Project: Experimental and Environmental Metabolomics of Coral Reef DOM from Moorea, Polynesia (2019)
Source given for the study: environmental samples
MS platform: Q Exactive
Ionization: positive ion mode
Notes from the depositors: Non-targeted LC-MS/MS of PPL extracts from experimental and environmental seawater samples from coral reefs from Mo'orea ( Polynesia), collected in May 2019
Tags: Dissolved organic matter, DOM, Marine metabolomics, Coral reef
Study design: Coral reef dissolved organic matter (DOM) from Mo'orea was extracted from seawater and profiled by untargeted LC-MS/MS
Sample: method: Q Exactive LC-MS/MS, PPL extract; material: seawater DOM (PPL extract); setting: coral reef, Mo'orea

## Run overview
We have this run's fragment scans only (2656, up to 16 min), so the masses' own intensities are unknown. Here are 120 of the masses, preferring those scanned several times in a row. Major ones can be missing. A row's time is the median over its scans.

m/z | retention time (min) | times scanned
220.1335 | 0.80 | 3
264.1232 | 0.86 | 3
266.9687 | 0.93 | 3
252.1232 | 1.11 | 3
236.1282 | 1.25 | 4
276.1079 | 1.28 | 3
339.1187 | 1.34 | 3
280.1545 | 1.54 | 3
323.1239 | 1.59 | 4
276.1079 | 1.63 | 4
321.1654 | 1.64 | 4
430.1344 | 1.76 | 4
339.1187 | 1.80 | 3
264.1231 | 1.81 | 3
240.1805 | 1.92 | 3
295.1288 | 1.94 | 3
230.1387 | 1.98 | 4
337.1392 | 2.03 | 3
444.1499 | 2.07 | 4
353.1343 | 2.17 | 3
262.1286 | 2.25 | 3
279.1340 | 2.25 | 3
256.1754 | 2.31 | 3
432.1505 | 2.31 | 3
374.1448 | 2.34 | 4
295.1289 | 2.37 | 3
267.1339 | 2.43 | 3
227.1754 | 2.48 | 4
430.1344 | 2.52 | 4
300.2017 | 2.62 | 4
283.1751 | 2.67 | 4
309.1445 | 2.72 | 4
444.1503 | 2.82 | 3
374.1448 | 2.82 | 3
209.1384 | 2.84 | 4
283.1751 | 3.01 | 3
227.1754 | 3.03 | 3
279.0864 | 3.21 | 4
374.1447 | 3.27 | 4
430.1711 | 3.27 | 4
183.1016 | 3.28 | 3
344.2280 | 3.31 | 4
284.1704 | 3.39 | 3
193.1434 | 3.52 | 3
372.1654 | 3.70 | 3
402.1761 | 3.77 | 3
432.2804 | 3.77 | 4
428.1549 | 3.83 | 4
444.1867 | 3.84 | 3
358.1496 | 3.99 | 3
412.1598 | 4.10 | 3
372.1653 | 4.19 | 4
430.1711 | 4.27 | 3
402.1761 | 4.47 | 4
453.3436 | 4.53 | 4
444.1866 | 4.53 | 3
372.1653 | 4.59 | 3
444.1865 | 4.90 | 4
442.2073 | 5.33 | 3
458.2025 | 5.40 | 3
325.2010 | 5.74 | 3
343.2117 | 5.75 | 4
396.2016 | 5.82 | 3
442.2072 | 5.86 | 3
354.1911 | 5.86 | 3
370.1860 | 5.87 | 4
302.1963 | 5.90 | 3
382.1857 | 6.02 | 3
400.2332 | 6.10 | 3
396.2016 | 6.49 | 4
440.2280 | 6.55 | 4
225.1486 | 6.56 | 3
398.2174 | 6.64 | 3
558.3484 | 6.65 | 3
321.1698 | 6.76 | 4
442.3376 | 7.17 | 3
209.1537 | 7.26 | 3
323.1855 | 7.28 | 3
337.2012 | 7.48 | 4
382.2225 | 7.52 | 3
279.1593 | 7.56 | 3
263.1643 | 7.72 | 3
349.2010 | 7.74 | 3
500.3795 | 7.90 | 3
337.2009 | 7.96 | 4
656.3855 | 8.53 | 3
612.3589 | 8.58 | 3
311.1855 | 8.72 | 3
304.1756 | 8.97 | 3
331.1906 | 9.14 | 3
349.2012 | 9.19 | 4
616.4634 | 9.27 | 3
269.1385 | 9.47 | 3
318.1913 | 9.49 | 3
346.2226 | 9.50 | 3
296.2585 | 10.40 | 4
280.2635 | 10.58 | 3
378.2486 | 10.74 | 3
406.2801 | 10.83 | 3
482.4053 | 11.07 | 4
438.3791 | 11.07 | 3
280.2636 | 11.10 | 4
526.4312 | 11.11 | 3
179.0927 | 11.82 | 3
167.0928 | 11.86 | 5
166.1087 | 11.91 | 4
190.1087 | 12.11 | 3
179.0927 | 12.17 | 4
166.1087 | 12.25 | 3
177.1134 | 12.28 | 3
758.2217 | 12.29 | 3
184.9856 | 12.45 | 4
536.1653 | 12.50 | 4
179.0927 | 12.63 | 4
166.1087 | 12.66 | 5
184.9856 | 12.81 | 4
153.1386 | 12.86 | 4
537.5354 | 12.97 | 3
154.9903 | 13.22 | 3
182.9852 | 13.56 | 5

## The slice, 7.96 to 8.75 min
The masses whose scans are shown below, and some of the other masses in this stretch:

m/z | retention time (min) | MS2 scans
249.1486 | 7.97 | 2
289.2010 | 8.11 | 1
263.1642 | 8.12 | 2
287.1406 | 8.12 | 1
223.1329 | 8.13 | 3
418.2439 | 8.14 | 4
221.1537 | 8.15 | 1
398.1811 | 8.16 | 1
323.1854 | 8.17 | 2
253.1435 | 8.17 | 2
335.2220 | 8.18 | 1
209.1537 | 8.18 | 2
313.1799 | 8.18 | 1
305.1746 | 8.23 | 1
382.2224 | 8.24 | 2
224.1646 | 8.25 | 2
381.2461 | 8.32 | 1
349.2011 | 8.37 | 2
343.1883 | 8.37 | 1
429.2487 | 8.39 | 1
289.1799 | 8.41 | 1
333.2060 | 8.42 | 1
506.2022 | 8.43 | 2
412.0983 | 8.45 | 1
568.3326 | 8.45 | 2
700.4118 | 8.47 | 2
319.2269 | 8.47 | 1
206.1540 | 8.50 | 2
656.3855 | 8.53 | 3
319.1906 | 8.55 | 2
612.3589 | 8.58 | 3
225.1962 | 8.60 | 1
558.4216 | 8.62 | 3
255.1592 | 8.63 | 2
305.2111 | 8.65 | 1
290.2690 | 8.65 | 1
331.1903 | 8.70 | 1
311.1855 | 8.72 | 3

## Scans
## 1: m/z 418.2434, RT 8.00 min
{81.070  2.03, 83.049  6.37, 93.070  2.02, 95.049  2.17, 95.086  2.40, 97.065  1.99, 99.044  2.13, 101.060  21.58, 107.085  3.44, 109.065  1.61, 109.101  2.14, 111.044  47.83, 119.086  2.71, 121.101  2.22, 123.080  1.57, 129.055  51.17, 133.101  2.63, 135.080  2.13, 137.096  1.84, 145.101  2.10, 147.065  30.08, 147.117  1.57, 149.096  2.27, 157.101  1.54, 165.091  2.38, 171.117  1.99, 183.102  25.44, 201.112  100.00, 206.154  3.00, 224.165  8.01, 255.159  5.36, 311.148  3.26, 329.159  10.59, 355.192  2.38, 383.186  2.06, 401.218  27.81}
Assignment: The ion is C20H36NO8+.
Peak formulas, by exact mass:
  401.218: C20H33O8+ (loss of NH3)
  329.159: C16H25O7+ (loss of C4H11NO)
  255.159: C14H23O4+ (loss of C6H13NO4)
  224.165: C13H22NO2+ (loss of C7H14O6)
  201.112: C10H17O4+
  183.102: C10H15O3+
  147.065: C6H11O4+
  129.055: C6H9O3+
  111.044: C6H7O2+
  101.060: C5H9O2+
  83.049: C5H7O+

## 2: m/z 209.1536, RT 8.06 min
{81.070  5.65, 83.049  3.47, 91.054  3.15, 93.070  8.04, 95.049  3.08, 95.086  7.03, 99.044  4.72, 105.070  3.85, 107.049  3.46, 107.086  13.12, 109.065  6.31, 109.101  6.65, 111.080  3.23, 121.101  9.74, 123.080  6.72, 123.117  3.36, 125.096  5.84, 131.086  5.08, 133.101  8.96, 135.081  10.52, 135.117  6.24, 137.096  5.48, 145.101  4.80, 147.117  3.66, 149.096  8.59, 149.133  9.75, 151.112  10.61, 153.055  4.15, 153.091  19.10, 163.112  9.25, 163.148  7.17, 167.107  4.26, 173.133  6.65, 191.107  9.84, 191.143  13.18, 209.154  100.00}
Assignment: The ion is C13H21O2+.
Peak formulas, by exact mass:
  209.154: C13H21O2+ precursor
  191.143: C13H19O+ (loss of H2O)
  173.133: C13H17+ (loss of 2 H2O)
  167.107: C10H15O2+ (loss of C3H6)
  163.148: C12H19+ (loss of CH2O2)
  163.112: C11H15O+ (loss of C2H6O)
  153.091: C9H13O2+ (loss of C4H8)
  151.112: C10H15O+ (loss of C3H6O)
  149.133: C11H17+ (loss of C2H4O2)
  149.096: C10H13O+ (loss of C3H8O)
  147.117: C11H15+ (loss of C2H6O2)
  145.101: C11H13+
  137.096: C9H13O+ (loss of C4H8O)
  135.117: C10H15+ (loss of C3H6O2)
  135.081: C9H11O+ (loss of C4H10O)
  133.101: C10H13+ (loss of C3H8O2)
  131.086: C10H11+
  125.096: C8H13O+ (loss of C5H8O)
  123.117: C9H15+ (loss of C4H6O2)
  123.080: C8H11O+ (loss of C5H10O)
  121.101: C9H13+ (loss of C4H8O2)
  111.080: C7H11O+ (loss of C6H10O)
  109.101: C8H13+ (loss of C5H8O2)
  109.065: C7H9O+ (loss of C6H12O)
  107.086: C8H11+ (loss of C5H10O2)
  107.049: C7H7O+ (loss of C6H14O)
  105.070: C8H9+ (loss of C5H12O2)
  99.044: C5H7O2+ (loss of C8H14)
  95.086: C7H11+ (loss of C6H10O2)
  95.049: C6H7O+ (loss of C7H14O)
  93.070: C7H9+ (loss of C6H12O2)
  91.054: C7H7+ (loss of C6H14O2)
  83.049: C5H7O+ (loss of C8H14O)
  81.070: C6H9+ (loss of C7H12O2)

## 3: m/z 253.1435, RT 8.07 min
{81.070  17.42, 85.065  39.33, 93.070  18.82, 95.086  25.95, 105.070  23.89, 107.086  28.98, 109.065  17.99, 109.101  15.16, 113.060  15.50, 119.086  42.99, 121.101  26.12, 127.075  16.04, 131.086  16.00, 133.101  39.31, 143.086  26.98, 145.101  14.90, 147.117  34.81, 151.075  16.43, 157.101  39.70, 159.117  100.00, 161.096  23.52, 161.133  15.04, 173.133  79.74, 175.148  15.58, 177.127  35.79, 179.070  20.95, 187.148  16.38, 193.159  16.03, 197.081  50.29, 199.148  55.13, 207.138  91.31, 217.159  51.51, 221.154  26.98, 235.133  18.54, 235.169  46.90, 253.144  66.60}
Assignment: C14H21O4+; most likely C14H20O4 as [M+H]+. No structure assigned.
Peak formulas, by exact mass:
  253.144: C14H21O4+ precursor
  235.133: C14H19O3+ (loss of H2O)
  207.138: C13H19O2+ (loss of CH2O2)
  197.081: C10H13O4+ (loss of C4H8)
  179.070: C10H11O3+ (loss of C4H10O)
  177.127: C12H17O+ (loss of C2H4O3)
  175.148: C13H19+ (loss of CH2O4)
  173.133: C13H17+ (loss of CH4O4)
  161.133: C12H17+ (loss of C2H4O4)
  161.096: C11H13O+ (loss of C3H8O3)
  159.117: C12H15+ (loss of C2H6O4)
  157.101: C12H13+
  151.075: C9H11O2+ (loss of C5H10O2)
  147.117: C11H15+ (loss of C3H6O4)
  145.101: C11H13+ (loss of C3H8O4)
  143.086: C11H11+
  133.101: C10H13+ (loss of C4H8O4)
  131.086: C10H11+ (loss of C4H10O4)
  127.075: C7H11O2+ (loss of C7H10O2)
  121.101: C9H13+ (loss of C5H8O4)
  119.086: C9H11+ (loss of C5H10O4)
  113.060: C6H9O2+ (loss of C8H12O2)
  109.101: C8H13+ (loss of C6H8O4)
  109.065: C7H9O+ (loss of C7H12O3)
  107.086: C8H11+ (loss of C6H10O4)
  105.070: C8H9+ (loss of C6H12O4)
  95.086: C7H11+ (loss of C7H10O4)
  93.070: C7H9+ (loss of C7H12O4)
  85.065: C5H9O+ (loss of C9H12O3)
  81.070: C6H9+ (loss of C8H12O4)

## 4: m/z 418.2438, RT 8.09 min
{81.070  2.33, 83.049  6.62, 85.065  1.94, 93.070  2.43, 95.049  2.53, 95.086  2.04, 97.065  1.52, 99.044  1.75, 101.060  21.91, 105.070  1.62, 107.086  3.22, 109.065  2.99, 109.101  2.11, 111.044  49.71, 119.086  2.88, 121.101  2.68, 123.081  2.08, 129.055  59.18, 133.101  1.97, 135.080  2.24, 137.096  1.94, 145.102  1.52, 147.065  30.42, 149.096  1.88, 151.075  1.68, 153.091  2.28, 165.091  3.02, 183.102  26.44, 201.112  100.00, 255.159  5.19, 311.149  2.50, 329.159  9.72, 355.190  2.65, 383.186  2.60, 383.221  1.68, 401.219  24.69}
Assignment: The ion is C20H36NO8+.
Peak formulas, by exact mass:
  329.159: C16H25O7+ (loss of C4H11NO)
  255.159: C14H23O4+ (loss of C6H13NO4)
  201.112: C10H17O4+
  183.102: C10H15O3+
  147.065: C6H11O4+
  129.055: C6H9O3+
  111.044: C6H7O2+
  101.060: C5H9O2+
  83.049: C5H7O+

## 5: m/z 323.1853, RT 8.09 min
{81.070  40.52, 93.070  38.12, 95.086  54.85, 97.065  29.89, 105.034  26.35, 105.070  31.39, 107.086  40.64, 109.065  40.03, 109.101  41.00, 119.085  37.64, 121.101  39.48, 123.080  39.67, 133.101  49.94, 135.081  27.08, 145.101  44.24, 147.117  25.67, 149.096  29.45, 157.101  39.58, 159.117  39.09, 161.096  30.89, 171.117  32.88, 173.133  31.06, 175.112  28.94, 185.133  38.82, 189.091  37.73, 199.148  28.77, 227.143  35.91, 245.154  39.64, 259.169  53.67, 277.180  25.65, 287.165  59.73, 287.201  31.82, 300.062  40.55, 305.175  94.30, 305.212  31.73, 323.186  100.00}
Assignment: C18H27O5+; most likely C18H26O5 as [M+H]+. No structure assigned.
Peak formulas, by exact mass:
  323.186: C18H27O5+ precursor
  305.175: C18H25O4+ (loss of H2O)
  287.165: C18H23O3+ (loss of 2 H2O)
  277.180: C17H25O3+ (loss of CH2O2)
  259.169: C17H23O2+ (loss of CH2O2 + H2O)
  245.154: C16H21O2+ (loss of C2H6O3)
  227.143: C16H19O+
  199.148: C15H19+ (loss of C3H8O5)
  189.091: C12H13O2+ (loss of C6H14O3)
  185.133: C14H17+ (loss of C4H10O5)
  175.112: C12H15O+ (loss of C6H12O4)
  173.133: C13H17+ (loss of C5H10O5)
  171.117: C13H15+ (loss of C5H12O5)
  161.096: C11H13O+ (loss of C7H14O4)
  159.117: C12H15+ (loss of C6H12O5)
  157.101: C12H13+ (loss of C6H14O5)
  149.096: C10H13O+ (loss of C8H14O4)
  147.117: C11H15+ (loss of C7H12O5)
  145.101: C11H13+ (loss of C7H14O5)
  135.081: C9H11O+ (loss of C9H16O4)
  133.101: C10H13+ (loss of C8H14O5)
  123.080: C8H11O+
  121.101: C9H13+
  119.085: C9H11+
  109.101: C8H13+
  109.065: C7H9O+
  107.086: C8H11+
  105.070: C8H9+
  105.034: C7H5O+
  97.065: C6H9O+
  95.086: C7H11+
  93.070: C7H9+
  81.070: C6H9+

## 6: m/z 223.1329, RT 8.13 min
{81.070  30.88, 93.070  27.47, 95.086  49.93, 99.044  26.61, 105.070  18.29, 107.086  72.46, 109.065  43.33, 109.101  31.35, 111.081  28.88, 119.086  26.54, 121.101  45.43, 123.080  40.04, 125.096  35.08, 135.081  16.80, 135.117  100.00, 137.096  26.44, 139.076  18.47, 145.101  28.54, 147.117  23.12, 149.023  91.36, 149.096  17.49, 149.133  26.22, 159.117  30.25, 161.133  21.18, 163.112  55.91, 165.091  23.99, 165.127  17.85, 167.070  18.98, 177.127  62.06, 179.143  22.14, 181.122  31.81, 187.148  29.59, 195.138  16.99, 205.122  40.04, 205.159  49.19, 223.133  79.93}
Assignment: The ion is C13H19O3+.
Peak formulas, by exact mass:
  223.133: C13H19O3+ precursor
  205.122: C13H17O2+ (loss of H2O)
  195.138: C12H19O2+ (loss of CO)
  181.122: C11H17O2+ (loss of C2H2O)
  179.143: C12H19O+ (loss of CO2)
  177.127: C12H17O+ (loss of CH2O2)
  167.070: C9H11O3+ (loss of C4H8)
  165.127: C11H17O+ (loss of C2H2O2)
  165.091: C10H13O2+ (loss of C3H6O)
  163.112: C11H15O+ (loss of C2H4O2)
  161.133: C12H17+ (loss of CH2O3)
  159.117: C12H15+ (loss of CH2O2 + H2O)
  149.133: C11H17+ (loss of C2H2O3)
  149.096: C10H13O+ (loss of C3H6O2)
  147.117: C11H15+ (loss of C2H4O3)
  145.101: C11H13+ (loss of C2H6O3)
  139.076: C8H11O2+ (loss of C5H8O)
  137.096: C9H13O+ (loss of C4H6O2)
  135.117: C10H15+ (loss of C3H4O3)
  135.081: C9H11O+ (loss of C4H8O2)
  125.096: C8H13O+ (loss of C5H6O2)
  123.080: C8H11O+ (loss of C5H8O2)
  121.101: C9H13+ (loss of C4H6O3)
  119.086: C9H11+ (loss of C4H8O3)
  111.081: C7H11O+ (loss of C6H8O2)
  109.101: C8H13+ (loss of C5H6O3)
  109.065: C7H9O+ (loss of C6H10O2)
  107.086: C8H11+ (loss of C5H8O3)
  105.070: C8H9+ (loss of C5H10O3)
  99.044: C5H7O2+ (loss of C8H12O)
  95.086: C7H11+ (loss of C6H8O3)
  93.070: C7H9+ (loss of C6H10O3)
  81.070: C6H9+ (loss of C7H10O3)

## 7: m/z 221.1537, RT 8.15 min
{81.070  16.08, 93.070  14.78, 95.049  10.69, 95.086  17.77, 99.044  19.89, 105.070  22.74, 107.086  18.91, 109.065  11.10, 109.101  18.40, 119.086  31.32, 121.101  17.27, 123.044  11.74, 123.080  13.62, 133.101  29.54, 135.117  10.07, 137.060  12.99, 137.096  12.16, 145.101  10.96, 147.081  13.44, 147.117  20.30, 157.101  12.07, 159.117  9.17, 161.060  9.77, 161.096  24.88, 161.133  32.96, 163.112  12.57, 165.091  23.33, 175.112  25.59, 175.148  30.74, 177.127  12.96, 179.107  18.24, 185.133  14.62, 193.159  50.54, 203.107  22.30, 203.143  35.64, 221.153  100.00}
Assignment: The ion is C14H21O2+.
Peak formulas, by exact mass:
  221.153: C14H21O2+ precursor
  203.143: C14H19O+ (loss of H2O)
  193.159: C13H21O+ (loss of CO)
  185.133: C14H17+ (loss of 2 H2O)
  179.107: C11H15O2+ (loss of C3H6)
  177.127: C12H17O+ (loss of C2H4O)
  175.148: C13H19+ (loss of CH2O2)
  175.112: C12H15O+ (loss of C2H6O)
  165.091: C10H13O2+ (loss of C4H8)
  163.112: C11H15O+ (loss of C3H6O)
  161.133: C12H17+ (loss of C2H4O2)
  161.096: C11H13O+ (loss of C3H8O)
  159.117: C12H15+ (loss of C2H6O2)
  157.101: C12H13+
  147.117: C11H15+ (loss of C3H6O2)
  147.081: C10H11O+ (loss of C4H10O)
  145.101: C11H13+ (loss of C3H8O2)
  137.096: C9H13O+ (loss of C5H8O)
  137.060: C8H9O2+ (loss of C6H12)
  135.117: C10H15+ (loss of C4H6O2)
  133.101: C10H13+ (loss of C4H8O2)
  123.080: C8H11O+ (loss of C6H10O)
  123.044: C7H7O2+ (loss of C7H14)
  121.101: C9H13+ (loss of C5H8O2)
  119.086: C9H11+ (loss of C5H10O2)
  109.101: C8H13+ (loss of C6H8O2)
  109.065: C7H9O+ (loss of C7H12O)
  107.086: C8H11+ (loss of C6H10O2)
  105.070: C8H9+ (loss of C6H12O2)
  99.044: C5H7O2+ (loss of C9H14)
  95.086: C7H11+ (loss of C7H10O2)
  95.049: C6H7O+ (loss of C8H14O)
  93.070: C7H9+ (loss of C7H12O2)
  81.070: C6H9+ (loss of C8H12O2)

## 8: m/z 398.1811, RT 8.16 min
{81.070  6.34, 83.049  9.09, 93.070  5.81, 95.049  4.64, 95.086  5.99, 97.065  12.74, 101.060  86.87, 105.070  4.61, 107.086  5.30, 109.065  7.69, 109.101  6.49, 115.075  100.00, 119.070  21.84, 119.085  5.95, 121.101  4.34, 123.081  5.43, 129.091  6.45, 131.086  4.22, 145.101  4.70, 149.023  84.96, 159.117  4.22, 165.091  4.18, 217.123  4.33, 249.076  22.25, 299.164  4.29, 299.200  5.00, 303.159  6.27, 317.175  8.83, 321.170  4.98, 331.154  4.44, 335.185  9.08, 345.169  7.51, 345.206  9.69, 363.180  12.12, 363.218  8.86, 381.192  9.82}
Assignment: C19H28NO8+; most likely C19H24O8 as [M+NH4]+. No structure assigned.
Peak formulas, by exact mass:
  321.170: C18H25O5+ (loss of CH3NO3)
  303.159: C18H23O4+ (loss of CH5NO4)
  249.076: C13H13O5+ (loss of C6H15NO3)
  217.123: C14H17O2+ (loss of C5H11NO6)
  165.091: C10H13O2+
  159.117: C12H15+
  149.023: C8H5O3+
  145.101: C11H13+
  131.086: C10H11+
  129.091: C7H13O2+
  123.081: C8H11O+
  121.101: C9H13+
  119.085: C9H11+
  119.070: C5H11O3+
  115.075: C6H11O2+
  109.101: C8H13+
  109.065: C7H9O+
  107.086: C8H11+
  105.070: C8H9+
  101.060: C5H9O2+
  97.065: C6H9O+
  95.086: C7H11+
  95.049: C6H7O+
  93.070: C7H9+
  83.049: C5H7O+
  81.070: C6H9+

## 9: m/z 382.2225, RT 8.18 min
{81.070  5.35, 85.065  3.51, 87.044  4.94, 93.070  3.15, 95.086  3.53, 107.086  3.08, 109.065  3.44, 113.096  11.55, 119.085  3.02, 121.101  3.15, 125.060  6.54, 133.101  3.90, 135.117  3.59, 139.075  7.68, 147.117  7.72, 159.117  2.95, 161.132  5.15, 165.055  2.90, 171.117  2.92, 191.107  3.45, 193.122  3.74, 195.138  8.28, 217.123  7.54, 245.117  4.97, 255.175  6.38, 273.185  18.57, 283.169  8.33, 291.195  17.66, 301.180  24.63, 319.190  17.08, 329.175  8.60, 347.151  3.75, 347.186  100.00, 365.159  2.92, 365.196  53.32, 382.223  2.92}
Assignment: C20H32NO6+; most likely C20H28O6 as [M+NH4]+. No structure assigned.
Peak formulas, by exact mass:
  382.223: C20H32NO6+ precursor
  365.196: C20H29O6+ (loss of NH3)
  347.186: C20H27O5+ (loss of H2O + NH3)
  329.175: C20H25O4+ (loss of 2 H2O + NH3)
  319.190: C19H27O4+ (loss of CH5NO2)
  301.180: C19H25O3+
  291.195: C18H27O3+ (loss of C2H5NO3)
  283.169: C19H23O2+
  273.185: C18H25O2+ (loss of C2H7NO4)
  255.175: C18H23O+
  217.123: C14H17O2+ (loss of C6H15NO4)
  195.138: C12H19O2+ (loss of C8H13NO4)
  161.132: C12H17+
  147.117: C11H15+
  139.075: C8H11O2+
  125.060: C7H9O2+
  113.096: C7H13O+
  87.044: C4H7O2+
  81.070: C6H9+

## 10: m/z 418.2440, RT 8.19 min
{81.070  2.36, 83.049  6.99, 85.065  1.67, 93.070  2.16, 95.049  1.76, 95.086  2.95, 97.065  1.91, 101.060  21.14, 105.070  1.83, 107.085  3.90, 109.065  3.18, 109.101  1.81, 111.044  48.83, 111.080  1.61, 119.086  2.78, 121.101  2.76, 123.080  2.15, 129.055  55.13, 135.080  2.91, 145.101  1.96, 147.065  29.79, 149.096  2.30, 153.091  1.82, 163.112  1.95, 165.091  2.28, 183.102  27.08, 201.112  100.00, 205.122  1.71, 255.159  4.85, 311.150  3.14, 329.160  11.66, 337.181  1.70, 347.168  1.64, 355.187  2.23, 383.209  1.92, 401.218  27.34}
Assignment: The ion is C20H36NO8+.
Peak formulas, by exact mass:
  401.218: C20H33O8+ (loss of NH3)
  329.160: C16H25O7+ (loss of C4H11NO)
  255.159: C14H23O4+ (loss of C6H13NO4)
  201.112: C10H17O4+
  183.102: C10H15O3+
  147.065: C6H11O4+
  129.055: C6H9O3+
  111.044: C6H7O2+
  101.060: C5H9O2+
  83.049: C5H7O+

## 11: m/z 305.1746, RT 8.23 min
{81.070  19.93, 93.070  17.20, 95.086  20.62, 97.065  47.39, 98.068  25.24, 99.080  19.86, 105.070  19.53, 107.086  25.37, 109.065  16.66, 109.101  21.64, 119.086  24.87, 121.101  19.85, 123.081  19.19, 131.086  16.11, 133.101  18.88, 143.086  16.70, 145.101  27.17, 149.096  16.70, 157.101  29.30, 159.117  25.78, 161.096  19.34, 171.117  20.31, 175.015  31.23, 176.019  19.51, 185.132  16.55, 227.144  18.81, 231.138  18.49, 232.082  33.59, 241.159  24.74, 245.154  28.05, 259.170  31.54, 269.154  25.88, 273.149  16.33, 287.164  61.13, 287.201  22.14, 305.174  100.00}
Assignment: The ion is C18H25O4+.
Possible structures for C18H24O4 [M+H]+ (probability):
  0.20 C=C1CCC(C2CC(=O)OC2=O)C(=O)CCC2C1CC2(C)C
  0.80 other
Peak formulas, by exact mass:
  305.174: C18H25O4+ precursor
  287.164: C18H23O3+ (loss of H2O)
  273.149: C17H21O3+ (loss of CH4O)
  269.154: C18H21O2+ (loss of 2 H2O)
  259.170: C17H23O2+ (loss of CH2O2)
  245.154: C16H21O2+ (loss of C2H4O2)
  241.159: C17H21O+ (loss of CH2O2 + H2O)
  231.138: C15H19O2+ (loss of C3H6O2)
  227.144: C16H19O+ (loss of C2H6O3)
  185.132: C14H17+ (loss of C4H8O4)
  171.117: C13H15+ (loss of C5H10O4)
  161.096: C11H13O+ (loss of C7H12O3)
  159.117: C12H15+ (loss of C6H10O4)
  157.101: C12H13+ (loss of C6H12O4)
  149.096: C10H13O+ (loss of C8H12O3)
  145.101: C11H13+ (loss of C7H12O4)
  143.086: C11H11+ (loss of C7H14O4)
  133.101: C10H13+ (loss of C8H12O4)
  131.086: C10H11+ (loss of C8H14O4)
  123.081: C8H11O+ (loss of C10H14O3)
  121.101: C9H13+ (loss of C9H12O4)
  119.086: C9H11+ (loss of C9H14O4)
  109.101: C8H13+ (loss of C10H12O4)
  109.065: C7H9O+ (loss of C11H16O3)
  107.086: C8H11+ (loss of C10H14O4)
  105.070: C8H9+
  99.080: C6H11O+
  97.065: C6H9O+
  95.086: C7H11+
  93.070: C7H9+
  81.070: C6H9+

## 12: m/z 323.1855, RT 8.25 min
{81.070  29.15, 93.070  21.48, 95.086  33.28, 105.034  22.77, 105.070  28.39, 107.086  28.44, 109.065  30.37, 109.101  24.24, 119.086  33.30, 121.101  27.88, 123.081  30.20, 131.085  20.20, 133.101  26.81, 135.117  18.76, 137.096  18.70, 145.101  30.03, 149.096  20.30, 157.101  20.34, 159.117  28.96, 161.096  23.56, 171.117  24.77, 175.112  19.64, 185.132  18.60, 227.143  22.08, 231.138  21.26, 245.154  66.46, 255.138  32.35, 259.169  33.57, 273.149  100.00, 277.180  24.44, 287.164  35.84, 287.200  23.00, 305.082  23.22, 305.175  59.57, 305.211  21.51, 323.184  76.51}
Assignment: The ion is C18H27O5+.
Peak formulas, by exact mass:
  323.184: C18H27O5+ precursor
  305.175: C18H25O4+ (loss of H2O)
  287.164: C18H23O3+ (loss of 2 H2O)
  277.180: C17H25O3+ (loss of CH2O2)
  273.149: C17H21O3+
  259.169: C17H23O2+ (loss of CH2O2 + H2O)
  255.138: C17H19O2+
  245.154: C16H21O2+ (loss of C2H6O3)
  231.138: C15H19O2+ (loss of C3H8O3)
  227.143: C16H19O+
  185.132: C14H17+ (loss of C4H10O5)
  175.112: C12H15O+ (loss of C6H12O4)
  171.117: C13H15+ (loss of C5H12O5)
  161.096: C11H13O+ (loss of C7H14O4)
  159.117: C12H15+ (loss of C6H12O5)
  157.101: C12H13+ (loss of C6H14O5)
  149.096: C10H13O+ (loss of C8H14O4)
  145.101: C11H13+ (loss of C7H14O5)
  137.096: C9H13O+ (loss of C9H14O4)
  135.117: C10H15+ (loss of C8H12O5)
  133.101: C10H13+ (loss of C8H14O5)
  131.085: C10H11+ (loss of C8H16O5)
  123.081: C8H11O+
  121.101: C9H13+
  119.086: C9H11+
  109.101: C8H13+
  109.065: C7H9O+
  107.086: C8H11+
  105.070: C8H9+
  105.034: C7H5O+
  95.086: C7H11+
  93.070: C7H9+
  81.070: C6H9+

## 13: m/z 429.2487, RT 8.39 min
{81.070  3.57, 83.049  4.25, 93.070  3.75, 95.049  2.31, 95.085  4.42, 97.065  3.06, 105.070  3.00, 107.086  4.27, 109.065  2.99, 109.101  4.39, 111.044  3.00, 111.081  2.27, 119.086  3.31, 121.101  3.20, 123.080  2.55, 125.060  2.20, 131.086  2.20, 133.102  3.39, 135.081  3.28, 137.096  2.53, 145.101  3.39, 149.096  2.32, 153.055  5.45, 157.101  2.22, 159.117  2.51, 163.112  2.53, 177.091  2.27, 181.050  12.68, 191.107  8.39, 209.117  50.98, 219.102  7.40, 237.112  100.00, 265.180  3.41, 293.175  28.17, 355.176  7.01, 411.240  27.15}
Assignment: The ion is C22H37O8+.
Peak formulas, by exact mass:
  355.176: C18H27O7+ (loss of C4H10O)
  293.175: C17H25O4+ (loss of C5H12O4)
  237.112: C13H17O4+ (loss of C9H20O4)
  219.102: C13H15O3+
  209.117: C12H17O3+
  191.107: C12H15O2+
  181.050: C9H9O4+
  153.055: C8H9O3+
  109.101: C8H13+
  107.086: C8H11+
  95.085: C7H11+
  83.049: C5H7O+

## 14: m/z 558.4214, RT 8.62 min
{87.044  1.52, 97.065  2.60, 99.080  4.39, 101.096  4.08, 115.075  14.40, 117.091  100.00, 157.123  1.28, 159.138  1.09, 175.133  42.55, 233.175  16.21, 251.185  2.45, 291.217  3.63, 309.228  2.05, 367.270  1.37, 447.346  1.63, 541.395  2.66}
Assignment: [M+NH4]+ of C27H56O10; best candidate, uncertain: PPG (9), CC(O)COC(C)COC(C)COC(C)COC(C)COC(C)COC(C)COC(C)COC(C)CO.
Possible structures for C27H56O10 [M+NH4]+ (probability):
  0.67 PPG (9), CC(O)COC(C)COC(C)COC(C)COC(C)COC(C)COC(C)COC(C)COC(C)CO
  0.33 other
Peak formulas, by exact mass:
  233.175: C12H25O4+
  175.133: C9H19O3+
  117.091: C6H13O2+
  115.075: C6H11O2+
  101.096: C6H13O+
  99.080: C6H11O+

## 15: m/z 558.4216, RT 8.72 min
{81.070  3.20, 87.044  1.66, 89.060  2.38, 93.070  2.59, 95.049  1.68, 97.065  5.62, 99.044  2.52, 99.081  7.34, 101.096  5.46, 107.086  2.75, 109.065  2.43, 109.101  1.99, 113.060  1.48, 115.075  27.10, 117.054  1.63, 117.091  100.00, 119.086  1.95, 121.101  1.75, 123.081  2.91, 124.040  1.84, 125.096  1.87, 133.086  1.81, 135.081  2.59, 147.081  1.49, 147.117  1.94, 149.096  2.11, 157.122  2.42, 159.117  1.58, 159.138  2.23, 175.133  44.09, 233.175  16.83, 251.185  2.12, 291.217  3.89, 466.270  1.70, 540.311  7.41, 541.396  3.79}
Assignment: [M+NH4]+ of C27H56O10; best candidate, uncertain: PPG (9), CC(O)COC(C)COC(C)COC(C)COC(C)COC(C)COC(C)COC(C)COC(C)CO.
Possible structures for C27H56O10 [M+NH4]+ (probability):
  0.66 PPG (9), CC(O)COC(C)COC(C)COC(C)COC(C)COC(C)COC(C)COC(C)COC(C)CO
  0.34 other
Peak formulas, by exact mass:
  233.175: C12H25O4+
  175.133: C9H19O3+
  117.091: C6H13O2+
  115.075: C6H11O2+
  101.096: C6H13O+
  99.081: C6H11O+
  97.065: C6H9O+

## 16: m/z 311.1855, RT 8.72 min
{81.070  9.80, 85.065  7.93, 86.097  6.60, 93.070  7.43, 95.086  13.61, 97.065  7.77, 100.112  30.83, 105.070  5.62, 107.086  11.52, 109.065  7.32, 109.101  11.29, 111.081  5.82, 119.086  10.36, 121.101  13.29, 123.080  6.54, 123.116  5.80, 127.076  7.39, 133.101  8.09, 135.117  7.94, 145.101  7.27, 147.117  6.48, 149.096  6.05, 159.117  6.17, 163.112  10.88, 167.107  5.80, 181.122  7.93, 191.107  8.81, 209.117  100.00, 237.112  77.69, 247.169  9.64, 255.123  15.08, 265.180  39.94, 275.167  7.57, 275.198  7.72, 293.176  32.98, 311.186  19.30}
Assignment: C17H27O5+; most likely C17H26O5 as [M+H]+. No structure assigned.
Peak formulas, by exact mass:
  311.186: C17H27O5+ precursor
  293.176: C17H25O4+ (loss of H2O)
  265.180: C16H25O3+ (loss of CH2O2)
  255.123: C13H19O5+ (loss of C4H8)
  247.169: C16H23O2+ (loss of CH2O2 + H2O)
  237.112: C13H17O4+ (loss of C4H10O)
  209.117: C12H17O3+ (loss of C5H10O2)
  191.107: C12H15O2+ (loss of C5H12O3)
  181.122: C11H17O2+ (loss of C6H10O3)
  167.107: C10H15O2+ (loss of C7H12O3)
  163.112: C11H15O+ (loss of C6H12O4)
  159.117: C12H15+ (loss of C5H12O5)
  149.096: C10H13O+ (loss of C7H14O4)
  147.117: C11H15+ (loss of C6H12O5)
  145.101: C11H13+ (loss of C6H14O5)
  135.117: C10H15+ (loss of C7H12O5)
  133.101: C10H13+ (loss of C7H14O5)
  127.076: C7H11O2+ (loss of C10H16O3)
  123.116: C9H15+ (loss of C8H12O5)
  123.080: C8H11O+ (loss of C9H16O4)
  121.101: C9H13+ (loss of C8H14O5)
  119.086: C9H11+ (loss of C8H16O5)
  111.081: C7H11O+
  109.101: C8H13+
  109.065: C7H9O+
  107.086: C8H11+
  105.070: C8H9+
  97.065: C6H9O+
  95.086: C7H11+
  93.070: C7H9+
  85.065: C5H9O+
  81.070: C6H9+

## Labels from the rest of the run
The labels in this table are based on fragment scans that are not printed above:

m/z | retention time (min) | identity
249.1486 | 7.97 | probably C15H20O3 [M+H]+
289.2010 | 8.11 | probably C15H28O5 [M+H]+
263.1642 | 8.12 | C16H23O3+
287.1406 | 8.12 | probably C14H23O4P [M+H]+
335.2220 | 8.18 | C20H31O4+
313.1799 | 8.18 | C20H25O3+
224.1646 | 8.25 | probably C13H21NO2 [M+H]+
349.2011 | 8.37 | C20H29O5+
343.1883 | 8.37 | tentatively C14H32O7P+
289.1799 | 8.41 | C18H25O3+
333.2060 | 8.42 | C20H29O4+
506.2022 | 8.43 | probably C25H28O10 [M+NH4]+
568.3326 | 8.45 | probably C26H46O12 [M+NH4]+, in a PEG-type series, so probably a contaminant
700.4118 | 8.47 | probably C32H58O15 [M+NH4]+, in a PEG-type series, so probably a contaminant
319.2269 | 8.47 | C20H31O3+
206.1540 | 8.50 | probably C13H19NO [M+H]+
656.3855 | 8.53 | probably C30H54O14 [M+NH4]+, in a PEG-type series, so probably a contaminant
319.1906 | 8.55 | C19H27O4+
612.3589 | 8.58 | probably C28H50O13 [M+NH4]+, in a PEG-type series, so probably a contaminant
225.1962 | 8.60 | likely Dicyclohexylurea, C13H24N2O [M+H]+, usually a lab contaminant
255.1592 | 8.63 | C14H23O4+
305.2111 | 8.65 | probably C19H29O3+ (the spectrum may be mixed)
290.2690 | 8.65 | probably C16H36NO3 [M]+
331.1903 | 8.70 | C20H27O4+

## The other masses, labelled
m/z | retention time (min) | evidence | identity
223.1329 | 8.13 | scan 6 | C13H19O3+
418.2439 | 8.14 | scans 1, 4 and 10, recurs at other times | C20H36NO8+ (perhaps background, or a peak's tail)
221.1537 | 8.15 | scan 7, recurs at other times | C14H21O2+ (perhaps background, or a peak's tail)
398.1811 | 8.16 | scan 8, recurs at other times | probably C19H24O8 [M+NH4]+ (perhaps background, or a peak's tail)
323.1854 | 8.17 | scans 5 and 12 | probably C18H26O5 [M+H]+
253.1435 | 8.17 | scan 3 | probably C14H20O4 [M+H]+
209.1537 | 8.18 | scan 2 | C13H21O2+
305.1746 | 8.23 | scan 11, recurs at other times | C18H25O4+ (perhaps background, or a peak's tail)
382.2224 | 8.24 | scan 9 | probably C20H28O6 [M+NH4]+
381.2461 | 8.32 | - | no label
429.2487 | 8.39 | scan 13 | C22H37O8+
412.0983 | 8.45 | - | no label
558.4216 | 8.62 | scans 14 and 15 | tentatively PPG (9), C27H56O10 [M+NH4]+, usually a lab contaminant
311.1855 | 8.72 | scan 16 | probably C17H26O5 [M+H]+